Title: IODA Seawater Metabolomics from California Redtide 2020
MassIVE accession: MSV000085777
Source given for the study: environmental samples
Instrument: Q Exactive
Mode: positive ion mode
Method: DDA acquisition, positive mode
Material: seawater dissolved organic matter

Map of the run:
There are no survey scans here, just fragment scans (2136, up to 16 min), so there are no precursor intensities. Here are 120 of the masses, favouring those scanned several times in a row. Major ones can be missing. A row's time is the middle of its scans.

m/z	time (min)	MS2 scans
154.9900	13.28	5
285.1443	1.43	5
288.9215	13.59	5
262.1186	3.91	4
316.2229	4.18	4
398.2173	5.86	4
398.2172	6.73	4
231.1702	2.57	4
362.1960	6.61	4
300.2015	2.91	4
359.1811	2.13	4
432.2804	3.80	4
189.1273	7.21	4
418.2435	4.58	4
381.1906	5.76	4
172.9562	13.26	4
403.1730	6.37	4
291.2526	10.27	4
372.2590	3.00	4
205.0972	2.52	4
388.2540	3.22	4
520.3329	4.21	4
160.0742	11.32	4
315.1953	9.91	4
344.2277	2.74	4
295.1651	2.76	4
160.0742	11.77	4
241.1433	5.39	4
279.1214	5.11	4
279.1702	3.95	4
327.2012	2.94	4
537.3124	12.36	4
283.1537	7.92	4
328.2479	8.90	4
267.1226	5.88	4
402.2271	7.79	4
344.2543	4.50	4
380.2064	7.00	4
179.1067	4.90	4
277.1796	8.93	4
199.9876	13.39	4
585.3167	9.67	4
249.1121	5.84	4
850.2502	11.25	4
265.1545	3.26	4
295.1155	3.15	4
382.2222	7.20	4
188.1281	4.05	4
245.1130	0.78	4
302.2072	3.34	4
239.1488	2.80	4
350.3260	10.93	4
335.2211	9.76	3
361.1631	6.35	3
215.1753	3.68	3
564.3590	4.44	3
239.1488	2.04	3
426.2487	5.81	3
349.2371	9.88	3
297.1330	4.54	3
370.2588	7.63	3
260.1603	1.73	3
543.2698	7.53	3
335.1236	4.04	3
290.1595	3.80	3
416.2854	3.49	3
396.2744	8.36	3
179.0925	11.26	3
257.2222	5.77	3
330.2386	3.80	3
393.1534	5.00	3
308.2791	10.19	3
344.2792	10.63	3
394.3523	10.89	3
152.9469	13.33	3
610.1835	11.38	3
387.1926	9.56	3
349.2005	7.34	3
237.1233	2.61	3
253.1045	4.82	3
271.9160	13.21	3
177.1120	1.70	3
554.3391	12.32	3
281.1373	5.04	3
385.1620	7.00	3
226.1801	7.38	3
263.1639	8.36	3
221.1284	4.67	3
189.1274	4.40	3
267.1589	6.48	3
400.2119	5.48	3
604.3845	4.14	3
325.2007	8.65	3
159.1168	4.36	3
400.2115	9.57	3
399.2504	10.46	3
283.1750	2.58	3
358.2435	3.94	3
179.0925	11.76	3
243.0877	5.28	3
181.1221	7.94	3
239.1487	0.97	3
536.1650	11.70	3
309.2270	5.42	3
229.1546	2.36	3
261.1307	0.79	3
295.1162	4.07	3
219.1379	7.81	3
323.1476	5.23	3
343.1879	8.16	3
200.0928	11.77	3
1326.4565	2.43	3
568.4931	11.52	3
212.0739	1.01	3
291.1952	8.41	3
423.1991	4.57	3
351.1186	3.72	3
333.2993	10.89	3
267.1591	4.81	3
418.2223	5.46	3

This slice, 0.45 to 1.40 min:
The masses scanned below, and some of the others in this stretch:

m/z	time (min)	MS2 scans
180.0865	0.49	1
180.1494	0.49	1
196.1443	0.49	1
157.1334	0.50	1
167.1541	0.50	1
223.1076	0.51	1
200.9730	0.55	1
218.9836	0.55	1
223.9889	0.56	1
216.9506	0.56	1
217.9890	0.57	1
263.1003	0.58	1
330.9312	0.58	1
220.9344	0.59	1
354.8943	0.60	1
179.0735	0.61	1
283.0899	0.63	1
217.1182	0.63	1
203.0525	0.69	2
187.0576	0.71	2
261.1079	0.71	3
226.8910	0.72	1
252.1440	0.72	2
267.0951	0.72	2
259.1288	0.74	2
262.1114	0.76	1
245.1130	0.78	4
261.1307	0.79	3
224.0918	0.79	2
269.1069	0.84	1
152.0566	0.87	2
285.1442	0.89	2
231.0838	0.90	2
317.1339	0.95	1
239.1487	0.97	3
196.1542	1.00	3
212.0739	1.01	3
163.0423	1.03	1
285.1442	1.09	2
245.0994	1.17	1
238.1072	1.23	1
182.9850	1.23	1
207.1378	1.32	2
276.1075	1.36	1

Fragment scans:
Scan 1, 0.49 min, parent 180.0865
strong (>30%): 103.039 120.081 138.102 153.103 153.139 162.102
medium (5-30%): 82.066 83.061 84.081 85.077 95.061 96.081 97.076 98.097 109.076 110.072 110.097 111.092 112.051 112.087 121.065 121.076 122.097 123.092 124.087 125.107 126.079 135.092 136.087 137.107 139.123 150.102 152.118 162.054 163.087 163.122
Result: Fragments with one fitting formula: 136.087 C7H10N3+, 125.107 C7H13N2+, 124.087 C6H10N3+, 122.097 C8H12N+, 112.087 C5H10N3+, 112.051 C4H6N3O+, 111.092 C6H11N2+, 110.097 C7H12N+, 110.072 C5H8N3+, 109.076 C6H9N2+, 103.039 C4H7O3+, 97.076 C5H9N2+, 96.081 C6H10N+, 95.061 C5H7N2+, 85.077 C4H9N2+, 83.061 C4H7N2+, 82.066 C5H8N+. No formula scored well. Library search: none.

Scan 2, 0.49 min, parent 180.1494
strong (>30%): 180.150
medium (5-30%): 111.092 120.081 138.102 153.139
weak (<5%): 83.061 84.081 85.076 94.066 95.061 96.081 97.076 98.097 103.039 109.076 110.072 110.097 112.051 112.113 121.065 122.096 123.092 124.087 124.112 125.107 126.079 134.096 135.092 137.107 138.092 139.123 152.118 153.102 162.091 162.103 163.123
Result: Ion formula probably C10H18N3+. (p = 0.65).
Annotated peaks: 83.061 = C4H7N2+; 84.081 = C5H10N+; 85.076 = C4H9N2+; 94.066 = C6H8N+; 95.061 = C5H7N2+; 96.081 = C6H10N+; 97.076 = C5H9N2+; 98.097 = C6H12N+; 109.076 = C6H9N2+; 110.072 = C5H8N3+; 110.097 = C7H12N+; 111.092 = C6H11N2+; 112.113 = C7H14N+; 120.081 = C8H10N+; 122.096 = C8H12N+; 124.087 = C6H10N3+; 124.112 = C8H14N+; 125.107 = C7H13N2+; 134.096 = C9H12N+; 137.107 = C8H13N2+; 138.102 = C7H12N3+; 139.123 = C8H15N2+; 152.118 = C8H14N3+; 153.139 = C9H17N2+; 163.123 = C10H15N2+; 180.150 = C10H18N3+ precursor

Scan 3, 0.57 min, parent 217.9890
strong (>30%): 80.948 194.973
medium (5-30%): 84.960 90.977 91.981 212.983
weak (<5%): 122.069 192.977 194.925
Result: Reads as inorganic or metal-containing ion. (p = 0.80)

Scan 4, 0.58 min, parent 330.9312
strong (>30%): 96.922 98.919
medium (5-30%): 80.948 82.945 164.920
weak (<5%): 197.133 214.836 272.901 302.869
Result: Reads as inorganic or metal-containing ion. (p = 0.65)

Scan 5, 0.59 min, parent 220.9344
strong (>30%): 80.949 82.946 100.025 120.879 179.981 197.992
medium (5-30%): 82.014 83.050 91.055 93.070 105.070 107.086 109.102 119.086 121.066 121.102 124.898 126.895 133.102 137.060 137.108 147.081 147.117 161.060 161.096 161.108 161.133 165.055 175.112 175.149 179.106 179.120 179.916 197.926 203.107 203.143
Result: No formula scored well. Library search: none.

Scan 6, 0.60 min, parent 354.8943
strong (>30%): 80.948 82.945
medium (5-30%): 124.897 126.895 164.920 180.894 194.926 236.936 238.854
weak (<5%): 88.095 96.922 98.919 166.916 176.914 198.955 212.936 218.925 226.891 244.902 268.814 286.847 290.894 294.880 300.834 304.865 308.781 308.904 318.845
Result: Reads as inorganic or metal-containing ion. (p = 0.80)

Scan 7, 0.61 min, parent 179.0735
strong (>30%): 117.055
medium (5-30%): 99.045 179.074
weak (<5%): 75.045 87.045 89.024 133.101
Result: (4-carboxy-3-hydroxybutyl)-dimethylsulfanium, C[S+](C)CCC(O)CC(=O)O or a close isomer (C7H15O3S, [M]+). (p = 0.96).
Annotated peaks: 75.045 = C3H7O2+; 89.024 = C3H5O3+; 99.045 = C5H7O2+; 117.055 = C5H9O3+; 179.074 = C7H15O3S+ precursor

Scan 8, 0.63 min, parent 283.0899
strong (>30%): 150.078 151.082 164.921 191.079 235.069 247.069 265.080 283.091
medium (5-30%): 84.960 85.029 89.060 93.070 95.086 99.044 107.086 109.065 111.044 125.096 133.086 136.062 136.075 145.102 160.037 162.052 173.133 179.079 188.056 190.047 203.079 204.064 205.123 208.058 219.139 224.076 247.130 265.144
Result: Ion C10H16N2NaO6+, likely [M+Na]+ of C10H16N2O6; structure open. (p = 0.92). Class: Carboxylic acids and derivatives. This ion alone may not settle the call.
Annotated peaks: 85.029 = C4H5O2+; 89.060 = C4H9O2+; 93.070 = C7H9+; 95.086 = C7H11+; 99.044 = C5H7O2+; 107.086 = C8H11+; 109.065 = C7H9O+; 111.044 = C6H7O2+; 125.096 = C8H13O+; 136.075 = C8H10NO+; 160.037 = C7H7NNaO2+; 162.052 = C7H9NNaO2+; 179.079 = C7H12N2NaO2+; 188.056 = C7H10NO5+; 190.047 = C8H9NNaO3+; 191.079 = C8H12N2NaO2+; 203.079 = C9H12N2NaO2+; 204.064 = C9H11NNaO3+; 208.058 = C8H11NNaO4+; 235.069 = C9H12N2NaO4+; 265.080 = C10H14N2NaO5+; 283.091 = C10H16N2NaO6+ precursor

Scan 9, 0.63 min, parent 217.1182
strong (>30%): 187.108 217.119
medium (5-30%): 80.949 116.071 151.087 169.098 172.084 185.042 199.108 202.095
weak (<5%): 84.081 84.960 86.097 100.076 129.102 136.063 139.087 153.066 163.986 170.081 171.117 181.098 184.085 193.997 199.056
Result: Ion C9H17N2O4+, likely [M+H]+ of C9H16N2O4; structure open. (p = 0.92).
Annotated peaks: 84.081 = C5H10N+; 86.097 = C5H12N+; 116.071 = C5H10NO2+; 129.102 = C6H13N2O+; 151.087 = C8H11N2O+; 169.098 = C8H13N2O2+; 187.108 = C8H15N2O3+; 199.108 = C9H15N2O3+; 217.119 = C9H17N2O4+ precursor
Possible structures for C9H16N2O4 [M+H]+ (probability): COC1=C(NCO)CC(O)(CO)CC1=N (in silico) (0.11); none of these (0.89)

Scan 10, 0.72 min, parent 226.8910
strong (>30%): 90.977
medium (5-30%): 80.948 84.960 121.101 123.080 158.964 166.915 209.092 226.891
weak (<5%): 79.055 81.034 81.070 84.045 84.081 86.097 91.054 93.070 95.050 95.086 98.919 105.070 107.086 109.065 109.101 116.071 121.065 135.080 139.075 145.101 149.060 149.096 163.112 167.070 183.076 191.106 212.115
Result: Reads as inorganic or metal-containing ion. This scan alone may not settle the call. (p = 0.78)

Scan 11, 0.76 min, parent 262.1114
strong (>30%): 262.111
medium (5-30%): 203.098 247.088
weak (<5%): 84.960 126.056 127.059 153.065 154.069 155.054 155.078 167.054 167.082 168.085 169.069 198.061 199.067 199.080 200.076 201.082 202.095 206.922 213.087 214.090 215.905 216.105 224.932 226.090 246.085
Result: Ion formula C10H17N2O6+; adduct and structure open. What was isolated is the M+1 isotope of that ion.

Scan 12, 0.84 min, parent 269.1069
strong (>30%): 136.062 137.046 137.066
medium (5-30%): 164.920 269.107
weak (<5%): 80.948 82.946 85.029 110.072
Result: Precursor loses C5H8O4 to 137.066. Fragments with one fitting formula: 137.046 C5H5N4O+. No formula scored well. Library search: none.

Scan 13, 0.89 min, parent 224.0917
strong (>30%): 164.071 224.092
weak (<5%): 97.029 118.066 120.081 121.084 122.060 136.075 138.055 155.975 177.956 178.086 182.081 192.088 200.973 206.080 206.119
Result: Ion formula C11H14NO4+; adduct and structure open. (p = 0.99).
Annotated peaks: 164.071 = C9H10NO2+; 224.092 = C11H14NO4+ precursor

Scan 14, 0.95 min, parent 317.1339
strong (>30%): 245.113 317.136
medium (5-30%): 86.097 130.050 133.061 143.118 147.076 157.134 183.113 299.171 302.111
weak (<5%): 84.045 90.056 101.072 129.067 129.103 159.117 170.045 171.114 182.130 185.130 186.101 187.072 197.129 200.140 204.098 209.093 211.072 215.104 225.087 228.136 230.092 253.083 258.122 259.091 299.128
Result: Ion C13H21N2O7+, likely [M+H]+ of C13H20N2O7; structure open. (p = 0.95). Class: Carboxylic acids and derivatives.
Annotated peaks: 84.045 = C4H6NO+; 86.097 = C5H12N+; 90.056 = C3H8NO2+; 101.072 = C4H9N2O+; 129.067 = C5H9N2O2+; 129.103 = C6H13N2O+; 130.050 = C5H8NO3+; 133.061 = C4H9N2O3+; 143.118 = C7H15N2O+; 147.076 = C5H11N2O3+; 157.134 = C8H17N2O+; 159.117 = C12H15+; 170.045 = C7H8NO4+; 171.114 = C8H15N2O2+; 183.113 = C9H15N2O2+; 187.072 = C7H11N2O4+; 197.129 = C10H17N2O2+; 209.093 = C10H13N2O3+; 211.072 = C9H11N2O4+; 225.087 = C10H13N2O4+; 245.113 = C10H17N2O5+; 253.083 = C11H13N2O5+; 302.111 = C12H18N2O7+•; 317.136 = C13H21N2O7+ precursor

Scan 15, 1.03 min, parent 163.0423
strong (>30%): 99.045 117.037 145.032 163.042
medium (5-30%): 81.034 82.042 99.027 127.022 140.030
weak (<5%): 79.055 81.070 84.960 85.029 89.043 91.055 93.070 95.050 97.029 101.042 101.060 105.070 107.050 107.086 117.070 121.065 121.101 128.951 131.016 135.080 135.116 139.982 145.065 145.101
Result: Ion formula C6H11O3S+; adduct and structure open. (p = 0.98).
Annotated peaks: 81.034 = C5H5O+; 99.027 = C5H7S+; 99.045 = C5H7O2+; 117.037 = C5H9OS+; 127.022 = C6H7OS+; 145.032 = C6H9O2S+; 163.042 = C6H11O3S+ precursor
Possible structures for C6H10O3S [M+H]+ (probability): C[S+]([O-])CCC=CC(=O)O (in silico) (0.14); none of these (0.86)

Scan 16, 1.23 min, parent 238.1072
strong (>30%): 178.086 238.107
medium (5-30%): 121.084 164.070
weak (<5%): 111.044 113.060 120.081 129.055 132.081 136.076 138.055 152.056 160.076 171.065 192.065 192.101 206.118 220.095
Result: Ion C12H16NO4+, likely [M+H]+ of C12H15NO4; structure open. (p = 0.87).
Annotated peaks: 164.070 = C9H10NO2+; 178.086 = C10H12NO2+; 192.101 = C11H14NO2+; 238.107 = C12H16NO4+ precursor

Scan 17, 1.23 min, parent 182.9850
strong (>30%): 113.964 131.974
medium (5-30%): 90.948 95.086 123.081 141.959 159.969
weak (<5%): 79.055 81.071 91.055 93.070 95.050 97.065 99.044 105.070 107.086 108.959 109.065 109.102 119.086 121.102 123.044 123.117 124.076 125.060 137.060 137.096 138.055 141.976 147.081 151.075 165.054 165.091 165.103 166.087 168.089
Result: Reads as inorganic or metal-containing ion. This scan alone may not settle the call. (p = 0.78)

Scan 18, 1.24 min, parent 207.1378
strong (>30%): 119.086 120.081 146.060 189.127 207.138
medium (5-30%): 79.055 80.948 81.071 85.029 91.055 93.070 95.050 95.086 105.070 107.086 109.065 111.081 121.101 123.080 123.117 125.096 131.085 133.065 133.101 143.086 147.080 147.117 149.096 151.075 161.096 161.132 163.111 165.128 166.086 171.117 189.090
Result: Precursor loses H2O to 189.127, CH2O2 to 161.132, C2H6O to 161.096, C2H4O2 to 147.117. Fragments with one fitting formula: 165.128 C11H17O+, 161.132 C12H17+, 149.096 C10H13O+, 147.117 C11H15+, 131.085 C10H11+, 125.096 C8H13O+, 123.117 C9H15+, 119.086 C9H11+, 111.081 C7H11O+, 109.065 C7H9O+, 107.086 C8H11+, 105.070 C8H9+, 95.086 C7H11+, 95.050 C6H7O+, 93.070 C7H9+, 91.055 C7H7+, 85.029 C4H5O2+, 81.071 C6H9+, 79.055 C6H7+. Often a marker: 91.055 (benzyl or tropylium); isomers are possible. No formula scored well. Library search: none.

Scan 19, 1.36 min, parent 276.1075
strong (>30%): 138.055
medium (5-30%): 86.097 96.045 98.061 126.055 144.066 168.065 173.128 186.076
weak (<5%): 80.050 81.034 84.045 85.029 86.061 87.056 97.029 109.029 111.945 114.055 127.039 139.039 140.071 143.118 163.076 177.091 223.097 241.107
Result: Ion formula C11H18NO7+; adduct and structure open. (p = 1.00).
Annotated peaks: 84.045 = C4H6NO+; 86.097 = C5H12N+; 96.045 = C5H6NO+; 98.061 = C5H8NO+; 126.055 = C6H8NO2+; 138.055 = C7H8NO2+; 144.066 = C6H10NO3+; 168.065 = C8H10NO3+; 186.076 = C8H12NO4+

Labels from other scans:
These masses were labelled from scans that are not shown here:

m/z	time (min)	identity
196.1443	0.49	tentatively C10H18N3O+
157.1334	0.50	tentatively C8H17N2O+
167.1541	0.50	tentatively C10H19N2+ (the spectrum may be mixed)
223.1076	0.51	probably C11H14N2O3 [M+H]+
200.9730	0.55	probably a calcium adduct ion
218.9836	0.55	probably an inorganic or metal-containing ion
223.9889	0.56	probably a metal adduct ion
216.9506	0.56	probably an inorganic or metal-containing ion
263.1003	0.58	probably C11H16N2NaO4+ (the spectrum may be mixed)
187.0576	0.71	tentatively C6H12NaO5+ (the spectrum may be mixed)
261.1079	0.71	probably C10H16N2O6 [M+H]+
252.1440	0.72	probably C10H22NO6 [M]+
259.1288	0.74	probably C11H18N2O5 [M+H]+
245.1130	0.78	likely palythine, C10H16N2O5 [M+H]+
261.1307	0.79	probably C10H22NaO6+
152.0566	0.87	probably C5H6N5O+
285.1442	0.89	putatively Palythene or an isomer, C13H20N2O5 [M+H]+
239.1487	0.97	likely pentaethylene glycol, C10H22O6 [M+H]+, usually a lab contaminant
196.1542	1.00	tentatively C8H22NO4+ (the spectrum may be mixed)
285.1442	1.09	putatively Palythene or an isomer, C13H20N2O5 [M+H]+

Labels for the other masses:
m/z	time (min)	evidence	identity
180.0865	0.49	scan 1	unassigned
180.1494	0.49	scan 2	tentatively C10H18N3+
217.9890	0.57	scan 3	probably an inorganic or metal-containing ion
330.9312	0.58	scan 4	probably an inorganic or metal-containing ion
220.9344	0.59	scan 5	unassigned
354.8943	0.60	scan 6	probably an inorganic or metal-containing ion
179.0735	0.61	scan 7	(4-carboxy-3-hydroxybutyl)-dimethylsulfanium or an isomer, C7H15O3S [M]+
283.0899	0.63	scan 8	probably C10H16N2O6 [M+Na]+
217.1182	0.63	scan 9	probably C9H16N2O4 [M+H]+
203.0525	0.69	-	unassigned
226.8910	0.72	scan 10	probably an inorganic or metal-containing ion
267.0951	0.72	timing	probably [M+Na]+ of the molecule that gives 245.1130 (likely palythine)
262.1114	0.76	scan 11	perhaps an isotope peak of C10H17N2O6+
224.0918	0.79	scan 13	C11H14NO4+
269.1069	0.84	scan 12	unassigned
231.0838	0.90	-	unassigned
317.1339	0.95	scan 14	probably C13H20N2O7 [M+H]+
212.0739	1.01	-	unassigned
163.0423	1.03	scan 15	C6H11O3S+
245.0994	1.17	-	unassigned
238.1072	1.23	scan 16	probably C12H15NO4 [M+H]+
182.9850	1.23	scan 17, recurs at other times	probably an inorganic or metal-containing ion (perhaps background, or a peak's tail)
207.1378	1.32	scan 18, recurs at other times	unassigned (perhaps background, or a peak's tail)
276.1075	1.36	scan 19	C11H18NO7+

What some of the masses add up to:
- At 0.78 min, 2 masses probably come from one molecule, likely palythine (C10H16N2O5): 245.1130 [M+H]+ and 267.0951 [M+Na]+.